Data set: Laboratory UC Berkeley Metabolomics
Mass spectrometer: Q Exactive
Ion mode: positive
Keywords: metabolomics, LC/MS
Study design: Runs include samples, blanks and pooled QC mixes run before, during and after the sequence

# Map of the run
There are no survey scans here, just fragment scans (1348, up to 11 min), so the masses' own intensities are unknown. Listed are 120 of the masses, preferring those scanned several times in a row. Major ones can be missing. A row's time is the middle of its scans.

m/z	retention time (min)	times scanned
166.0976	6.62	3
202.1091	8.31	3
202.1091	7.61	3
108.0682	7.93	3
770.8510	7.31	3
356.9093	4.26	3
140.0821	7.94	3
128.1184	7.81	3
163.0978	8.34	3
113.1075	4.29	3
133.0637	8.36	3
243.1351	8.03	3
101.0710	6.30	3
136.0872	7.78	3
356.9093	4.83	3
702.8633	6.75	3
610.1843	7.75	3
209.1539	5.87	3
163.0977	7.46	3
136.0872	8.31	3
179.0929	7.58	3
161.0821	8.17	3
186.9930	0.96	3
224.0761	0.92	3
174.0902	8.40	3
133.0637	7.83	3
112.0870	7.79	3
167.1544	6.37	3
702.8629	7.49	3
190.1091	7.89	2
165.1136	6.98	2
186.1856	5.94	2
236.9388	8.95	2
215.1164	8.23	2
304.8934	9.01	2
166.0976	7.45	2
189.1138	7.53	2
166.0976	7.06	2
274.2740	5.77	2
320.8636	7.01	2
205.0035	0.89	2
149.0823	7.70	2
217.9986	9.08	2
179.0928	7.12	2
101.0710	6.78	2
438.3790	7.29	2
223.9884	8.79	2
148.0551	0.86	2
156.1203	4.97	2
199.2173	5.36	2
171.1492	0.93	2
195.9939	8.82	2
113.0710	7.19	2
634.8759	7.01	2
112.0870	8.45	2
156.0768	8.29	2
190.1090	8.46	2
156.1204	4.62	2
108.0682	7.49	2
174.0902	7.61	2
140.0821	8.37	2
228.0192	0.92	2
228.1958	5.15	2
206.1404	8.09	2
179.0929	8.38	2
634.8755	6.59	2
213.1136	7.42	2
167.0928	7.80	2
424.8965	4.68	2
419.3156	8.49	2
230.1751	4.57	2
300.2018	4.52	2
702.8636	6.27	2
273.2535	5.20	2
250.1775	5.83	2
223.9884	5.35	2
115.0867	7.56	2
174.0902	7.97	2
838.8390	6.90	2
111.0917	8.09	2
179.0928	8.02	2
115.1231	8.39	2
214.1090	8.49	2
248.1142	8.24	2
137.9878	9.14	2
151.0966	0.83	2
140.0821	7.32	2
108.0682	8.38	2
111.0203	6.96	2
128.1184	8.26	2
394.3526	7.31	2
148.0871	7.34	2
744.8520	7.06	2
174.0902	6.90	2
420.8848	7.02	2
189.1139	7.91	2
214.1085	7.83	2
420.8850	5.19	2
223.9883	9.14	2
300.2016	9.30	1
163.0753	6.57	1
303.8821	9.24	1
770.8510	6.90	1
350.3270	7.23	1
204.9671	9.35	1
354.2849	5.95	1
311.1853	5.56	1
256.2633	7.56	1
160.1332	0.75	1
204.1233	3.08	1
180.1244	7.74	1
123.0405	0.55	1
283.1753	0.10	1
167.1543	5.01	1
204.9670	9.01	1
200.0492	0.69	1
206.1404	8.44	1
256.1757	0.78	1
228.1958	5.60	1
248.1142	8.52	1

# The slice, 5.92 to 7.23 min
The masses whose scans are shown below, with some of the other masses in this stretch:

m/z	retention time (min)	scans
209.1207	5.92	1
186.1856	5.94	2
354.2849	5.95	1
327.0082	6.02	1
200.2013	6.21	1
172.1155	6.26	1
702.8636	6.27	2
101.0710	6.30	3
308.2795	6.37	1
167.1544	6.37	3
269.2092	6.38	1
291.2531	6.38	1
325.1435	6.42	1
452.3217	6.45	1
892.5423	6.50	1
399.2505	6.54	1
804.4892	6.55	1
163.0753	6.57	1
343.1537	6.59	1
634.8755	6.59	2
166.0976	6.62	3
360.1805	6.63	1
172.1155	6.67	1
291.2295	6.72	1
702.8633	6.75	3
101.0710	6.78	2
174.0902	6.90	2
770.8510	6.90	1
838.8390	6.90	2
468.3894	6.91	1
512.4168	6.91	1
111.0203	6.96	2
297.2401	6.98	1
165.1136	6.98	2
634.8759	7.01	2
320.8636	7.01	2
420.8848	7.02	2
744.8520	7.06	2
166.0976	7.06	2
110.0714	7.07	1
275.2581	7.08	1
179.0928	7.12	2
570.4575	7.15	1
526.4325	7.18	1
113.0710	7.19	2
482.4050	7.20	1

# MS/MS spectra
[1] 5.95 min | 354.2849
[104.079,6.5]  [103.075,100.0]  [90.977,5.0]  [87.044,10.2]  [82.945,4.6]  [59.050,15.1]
Ion C17H40NO6+, likely [M+NH4]+ of C17H36O6; structure open. Estimated probability 0.94. Class: Organooxygen compounds.
Ranked candidates for C17H36O6 [M+NH4]+: CCCCOCCOCCOCOCCOCCOCCCC: 0.42; not listed: 0.58
Peaks: 59.050 = C3H7O+; 87.044 = C4H7O2+; 103.075 = C5H11O2+

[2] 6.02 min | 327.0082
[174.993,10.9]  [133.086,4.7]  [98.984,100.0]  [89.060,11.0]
Ion formula C9H19Cl3O4P+; adduct and structure open. Estimated probability 0.98. Class: Organic phosphoric acids and derivatives.
Ranked candidates for C9H18Cl3O4P [M+H]+: Tris(1-chloro-2-propyl)phosphate, CC(CCl)OP(=O)(OC(C)CCl)OC(C)CCl: 0.28; bis(1-chloropropan-2-yl) 2-chloropropyl phosphate, CC(Cl)COP(=O)(OC(C)CCl)OC(C)CCl: 0.05; Tris(2-chloropropyl) phosphate, CC(Cl)COP(=O)(OCC(C)Cl)OCC(C)Cl: 0.04; not listed: 0.63

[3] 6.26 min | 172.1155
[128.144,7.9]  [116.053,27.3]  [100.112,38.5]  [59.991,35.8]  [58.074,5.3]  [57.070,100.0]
Ion formula C9H18NS+; adduct and structure open. May be an in-source fragment. Estimated probability 1.00.
Peaks: 57.070 = C4H9+; 59.991 = CH2NS+; 100.112 = C6H14N+; 116.053 = C5H10NS+; 128.144 = C8H18N+

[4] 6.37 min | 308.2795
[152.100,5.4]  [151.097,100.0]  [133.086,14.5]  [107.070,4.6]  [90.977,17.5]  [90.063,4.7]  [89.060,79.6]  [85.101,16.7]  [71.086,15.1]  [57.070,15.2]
Ion C16H38NO4+, likely [M+NH4]+ of C16H34O4; structure open. Estimated probability 0.97. Class: Organooxygen compounds.
Ranked candidates for C16H34O4 [M+NH4]+: 2-[2-(2-decoxyethoxy)ethoxy]ethanol, CCCCCCCCCCOCCOCCOCCO: 0.49; 2-[2-[2-(8-methylnonoxy)ethoxy]ethoxy]ethanol, CC(C)CCCCCCCOCCOCCOCCO: 0.14; 2-[2-[2-(3-methylnonoxy)ethoxy]ethoxy]ethanol, CCCCCCC(C)CCOCCOCCOCCO: 0.06; 2-[2-[2-(7-methylnonoxy)ethoxy]ethoxy]ethanol, CCC(C)CCCCCCOCCOCCOCCO: 0.04; not listed: 0.27
Peaks: 57.070 = C4H9+; 71.086 = C5H11+; 85.101 = C6H13+; 107.070 = C4H11O3+; 151.097 = C6H15O4+

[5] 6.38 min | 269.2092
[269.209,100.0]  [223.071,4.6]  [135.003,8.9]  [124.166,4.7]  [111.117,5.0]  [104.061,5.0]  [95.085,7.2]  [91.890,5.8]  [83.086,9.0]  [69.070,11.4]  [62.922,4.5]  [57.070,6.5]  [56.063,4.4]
Ion C14H30NaO3+, likely [M+Na]+ of C14H30O3; structure open. Estimated probability 0.90. Class: Organooxygen compounds. Another ion of the same compound would help confirm this.
Peaks: 57.070 = C4H9+; 69.070 = C5H9+; 83.086 = C6H11+; 95.085 = C7H11+; 111.117 = C8H15+; 269.209 = precursor

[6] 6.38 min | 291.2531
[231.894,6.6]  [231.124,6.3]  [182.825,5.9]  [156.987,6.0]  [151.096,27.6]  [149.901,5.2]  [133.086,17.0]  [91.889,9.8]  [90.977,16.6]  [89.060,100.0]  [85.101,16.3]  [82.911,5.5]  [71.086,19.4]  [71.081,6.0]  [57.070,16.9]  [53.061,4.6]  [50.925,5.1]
Elutes with scan 4, and together they fit one molecule, C16H34O4, as [M+NH4]+ there and [M+H]+ here. [M+H]+ of C16H34O4; a weak lead is 2-[2-(2-decoxyethoxy)ethoxy]ethanol, CCCCCCCCCCOCCOCCOCCO or something close to it. Estimated probability 0.65. Class: Organooxygen compounds.
Peaks: 57.070 = C4H9+; 71.086 = C5H11+; 85.101 = C6H13+; 151.096 = C6H15O4+

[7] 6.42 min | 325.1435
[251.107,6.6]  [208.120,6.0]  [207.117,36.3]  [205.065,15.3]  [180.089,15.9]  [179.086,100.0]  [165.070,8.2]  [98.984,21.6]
Ion formula C20H21O4+; adduct and structure open. Estimated probability 1.00.
Peaks: 165.070 = C13H9+; 179.086 = C14H11+; 205.065 = C15H9O+; 207.117 = C16H15+; 251.107 = C17H15O2+

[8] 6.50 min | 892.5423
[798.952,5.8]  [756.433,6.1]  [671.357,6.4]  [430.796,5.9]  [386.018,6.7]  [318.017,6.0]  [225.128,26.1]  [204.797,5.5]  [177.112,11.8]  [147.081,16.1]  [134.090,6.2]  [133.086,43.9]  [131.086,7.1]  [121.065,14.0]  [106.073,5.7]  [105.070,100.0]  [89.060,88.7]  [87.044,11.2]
Ion C48H78NO14+, likely [M+NH4]+ of C48H74O14; structure open. Estimated probability 0.92. Class: Benzene and substituted derivatives.
Peaks: 87.044 = C4H7O2+; 105.070 = C8H9+; 121.065 = C8H9O+; 131.086 = C10H11+; 147.081 = C10H11O+; 225.128 = C16H17O+

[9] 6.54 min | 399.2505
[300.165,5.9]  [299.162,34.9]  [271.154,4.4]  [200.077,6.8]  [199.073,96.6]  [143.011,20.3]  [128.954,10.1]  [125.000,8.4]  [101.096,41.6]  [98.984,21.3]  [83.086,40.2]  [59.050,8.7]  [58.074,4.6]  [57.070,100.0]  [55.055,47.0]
Tri(butoxyethyl)phosphate, CCCCOCCOP(=O)(OCCOCCCC)OCCOCCCC; C18H39O7P, [M+H]+. No standard was run. Estimated probability 0.96. Class: Organic phosphoric acids and derivatives.
Ranked candidates for C18H39O7P [M+H]+: Tri(butoxyethyl)phosphate, CCCCOCCOP(=O)(OCCOCCCC)OCCOCCCC: 0.96; not listed: 0.04
Peaks: 55.055 = C4H7+; 57.070 = C4H9+ from *CCCC; 59.050 = C3H7O+; 83.086 = C6H11+; 98.984 = H4O4P+; 101.096 = C6H13O+ from *CCOCCCC; 125.000 = C2H6O4P+; 143.011 = C2H8O5P+; 199.073 = C6H16O5P+; 299.162 = C12H28O6P+ from *OP(=O)(OCCOCCCC)OCCOCCCC

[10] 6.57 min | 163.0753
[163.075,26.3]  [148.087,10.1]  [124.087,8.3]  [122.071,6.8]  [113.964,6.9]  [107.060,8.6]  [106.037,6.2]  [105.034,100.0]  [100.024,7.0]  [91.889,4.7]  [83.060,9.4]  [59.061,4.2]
Ion formula C10H11O2+; adduct and structure open. May be an in-source fragment. Estimated probability 0.99.
Peaks: 105.034 = C7H5O+; 163.075 = precursor

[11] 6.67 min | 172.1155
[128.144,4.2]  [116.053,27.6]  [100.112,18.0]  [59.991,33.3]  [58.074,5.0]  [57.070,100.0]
Ion C9H18NS+, likely [M+H]+ of C9H17NS; structure open. Estimated probability 0.98.
Ranked candidates for C9H17NS [M+H]+: 2-isothiocyanato-2,4,4-trimethylpentane, CC(C)(C)CC(C)(C)N=C=S: 0.11; CC(C)CCCCCN=C=S (in silico): 0.05; 1-isothiocyanato-2,4,4-trimethylpentane, CC(CN=C=S)CC(C)(C)C: 0.05; not listed: 0.79
Peaks: 57.070 = C4H9+; 59.991 = CH2NS+; 100.112 = C6H14N+; 116.053 = C5H10NS+; 128.144 = C8H18N+

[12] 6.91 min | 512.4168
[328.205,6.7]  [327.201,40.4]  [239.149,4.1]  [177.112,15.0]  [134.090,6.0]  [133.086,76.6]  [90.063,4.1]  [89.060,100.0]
Ion C26H58NO8+, likely [M+NH4]+ of C26H54O8; structure open. Estimated probability 0.96. Class: Organooxygen compounds.
Peaks: 89.060 = C4H9O2+; 133.086 = C6H13O3+; 177.112 = C8H17O4+; 239.149 = C10H23O6+; 327.201 = C14H31O8+

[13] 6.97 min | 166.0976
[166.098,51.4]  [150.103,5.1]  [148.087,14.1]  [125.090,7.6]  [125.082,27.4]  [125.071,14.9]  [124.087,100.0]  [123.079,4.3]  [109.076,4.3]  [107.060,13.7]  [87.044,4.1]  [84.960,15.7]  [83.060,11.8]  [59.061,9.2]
Ion C8H12N3O+, likely [M+H]+ of C8H11N3O; structure open. Estimated probability 0.88.
Ranked candidates for C8H11N3O [M+H]+: N-(2,5-dimethylpyrimidin-4-yl)acetamide, CC(=O)Nc1nc(C)ncc1C (in silico): 0.09; CC(=O)Nc1cnc(C)nc1C (in silico): 0.04; CC(=O)Nc1nc(C)cnc1C (in silico): 0.04; not listed: 0.83
Peaks: 59.061 = C2H7N2+; 83.060 = C4H7N2+; 107.060 = C6H7N2+; 109.076 = C6H9N2+; 124.087 = C6H10N3+; 125.071 = C6H9N2O+; 148.087 = C8H10N3+; 166.098 = precursor

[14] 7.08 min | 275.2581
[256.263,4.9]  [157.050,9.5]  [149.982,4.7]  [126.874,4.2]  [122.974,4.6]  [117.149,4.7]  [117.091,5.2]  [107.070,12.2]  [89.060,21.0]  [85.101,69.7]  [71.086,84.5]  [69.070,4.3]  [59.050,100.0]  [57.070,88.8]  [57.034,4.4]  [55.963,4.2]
Ion C16H35O3+, likely [M+H]+ of C16H34O3; structure open. Estimated probability 0.97.
Ranked candidates for C16H34O3 [M+H]+: 1-(1-decoxypropan-2-yloxy)propan-2-ol, CCCCCCCCCCOCC(C)OCC(C)O: 0.11; CC(C)CCCC(C)CCOCC(C)OCC(C)O (in silico): 0.08; not listed: 0.81
Peaks: 57.034 = C3H5O+; 57.070 = C4H9+; 59.050 = C3H7O+; 69.070 = C5H9+; 71.086 = C5H11+; 85.101 = C6H13+; 107.070 = C4H11O3+; 117.091 = C6H13O2+

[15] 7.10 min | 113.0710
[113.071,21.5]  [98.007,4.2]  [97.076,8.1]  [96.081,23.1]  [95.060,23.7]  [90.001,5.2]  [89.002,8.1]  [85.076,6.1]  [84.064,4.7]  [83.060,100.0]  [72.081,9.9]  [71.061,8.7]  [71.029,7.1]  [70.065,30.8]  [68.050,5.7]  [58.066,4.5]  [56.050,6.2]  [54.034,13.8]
Ion C5H9N2O+, likely [M+H]+ of C5H8N2O; structure open. Estimated probability 0.76.
Peaks: 54.034 = C3H4N+; 56.050 = C3H6N+; 58.066 = C3H8N+; 68.050 = C4H6N+; 70.065 = C4H8N+; 71.061 = C3H7N2+; 83.060 = C4H7N2+; 85.076 = C4H9N2+; 95.060 = C5H7N2+; 113.071 = precursor

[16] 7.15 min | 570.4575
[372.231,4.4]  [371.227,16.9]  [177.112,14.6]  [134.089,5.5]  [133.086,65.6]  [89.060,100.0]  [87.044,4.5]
Ion C29H64NO9+, likely [M+NH4]+ of C29H60O9; structure open. Estimated probability 0.96.
Ranked candidates for C29H60O9 [M+NH4]+: CCCCCCCCCCCC(C)OCCOCCOCCOCCOCCOCCOCCOCCO: 0.26; CCCCCCCCCCCCCOCCOCCOCCOCCOCCOCCOCCOCCO: 0.14; CCCCCCCCCCC(CC)OCCOCCOCCOCCOCCOCCOCCOCCO (in silico): 0.04; CCCCCCC(CCCCCC)OCCOCCOCCOCCOCCOCCOCCOCCO (in silico): 0.03; not listed: 0.53
Peaks: 87.044 = C4H7O2+; 89.060 = C4H9O2+; 133.086 = C6H13O3+; 177.112 = C8H17O4+; 371.227 = C16H35O9+

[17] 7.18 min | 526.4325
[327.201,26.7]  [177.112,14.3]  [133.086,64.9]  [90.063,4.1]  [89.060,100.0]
Ion C27H60NO8+, likely [M+NH4]+ of C27H56O8; structure open. Estimated probability 0.99. Class: Organooxygen compounds.
Ranked candidates for C27H56O8 [M+NH4]+: CCCCCCCCCCCCCOCCOCCOCCOCCOCCOCCOCCO: 0.19; CCCCCCCCCCCC(C)OCCOCCOCCOCCOCCOCCOCCO (in silico): 0.10; not listed: 0.71
Peaks: 327.201 = C14H31O8+

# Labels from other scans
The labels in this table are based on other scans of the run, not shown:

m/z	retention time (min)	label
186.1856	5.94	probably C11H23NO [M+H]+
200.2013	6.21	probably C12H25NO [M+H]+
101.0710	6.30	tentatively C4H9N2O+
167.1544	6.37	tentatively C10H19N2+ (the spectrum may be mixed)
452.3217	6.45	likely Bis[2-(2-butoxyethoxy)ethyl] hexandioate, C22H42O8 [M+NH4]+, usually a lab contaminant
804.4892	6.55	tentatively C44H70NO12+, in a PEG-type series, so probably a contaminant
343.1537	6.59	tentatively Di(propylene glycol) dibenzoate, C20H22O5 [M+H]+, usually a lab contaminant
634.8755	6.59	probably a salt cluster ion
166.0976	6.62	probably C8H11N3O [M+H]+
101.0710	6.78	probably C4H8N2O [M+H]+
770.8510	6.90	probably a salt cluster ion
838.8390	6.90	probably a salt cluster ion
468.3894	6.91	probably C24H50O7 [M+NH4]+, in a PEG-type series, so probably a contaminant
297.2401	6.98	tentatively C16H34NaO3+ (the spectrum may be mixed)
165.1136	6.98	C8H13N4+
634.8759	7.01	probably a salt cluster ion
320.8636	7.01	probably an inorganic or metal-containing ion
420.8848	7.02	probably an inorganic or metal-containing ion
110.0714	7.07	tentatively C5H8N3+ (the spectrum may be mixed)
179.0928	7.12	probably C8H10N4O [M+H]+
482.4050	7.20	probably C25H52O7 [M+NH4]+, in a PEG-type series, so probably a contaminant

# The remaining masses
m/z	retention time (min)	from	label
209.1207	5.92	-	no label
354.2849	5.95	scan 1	probably C17H36O6 [M+NH4]+
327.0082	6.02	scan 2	C9H19Cl3O4P+
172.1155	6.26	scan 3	C9H18NS+
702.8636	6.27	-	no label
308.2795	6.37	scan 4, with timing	probably [M+NH4]+ of the molecule that gives 291.2531 (tentatively 2-[2-(2-decoxyethoxy)ethoxy]ethanol or an isomer), usually a lab contaminant
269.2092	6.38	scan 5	probably C14H30O3 [M+Na]+
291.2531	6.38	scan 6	tentatively 2-[2-(2-decoxyethoxy)ethoxy]ethanol or an isomer, C16H34O4 [M+H]+, usually a lab contaminant
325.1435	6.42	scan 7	C20H21O4+
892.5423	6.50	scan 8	probably C48H74O14 [M+NH4]+
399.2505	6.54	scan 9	Tri(butoxyethyl)phosphate, C18H39O7P [M+H]+, usually a lab contaminant
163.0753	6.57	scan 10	C10H11O2+
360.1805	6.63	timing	probably [M+NH4]+ of the molecule that gives 343.1537 (tentatively Di(propylene glycol) dibenzoate), usually a lab contaminant
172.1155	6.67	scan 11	probably C9H17NS [M+H]+
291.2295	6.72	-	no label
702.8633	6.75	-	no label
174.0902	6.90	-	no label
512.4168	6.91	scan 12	probably C26H54O8 [M+NH4]+, in a PEG-type series, so probably a contaminant
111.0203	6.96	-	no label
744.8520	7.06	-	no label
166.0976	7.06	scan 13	probably C8H11N3O [M+H]+
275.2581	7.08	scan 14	probably C16H34O3 [M+H]+
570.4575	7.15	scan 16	probably C29H60O9 [M+NH4]+, in a PEG-type series, so probably a contaminant
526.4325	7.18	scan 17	probably C27H56O8 [M+NH4]+, in a PEG-type series, so probably a contaminant
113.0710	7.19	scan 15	probably C5H8N2O [M+H]+

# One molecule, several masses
- At 6.38 min, 2 masses probably come from one molecule, tentatively 2-[2-(2-decoxyethoxy)ethoxy]ethanol or an isomer (C16H34O4), usually a lab contaminant: 291.2531 [M+H]+ and 308.2795 [M+NH4]+.
- At 6.59 min, 2 masses probably come from one molecule, tentatively Di(propylene glycol) dibenzoate (C20H22O5), usually a lab contaminant: 343.1537 [M+H]+ and 360.1805 [M+NH4]+.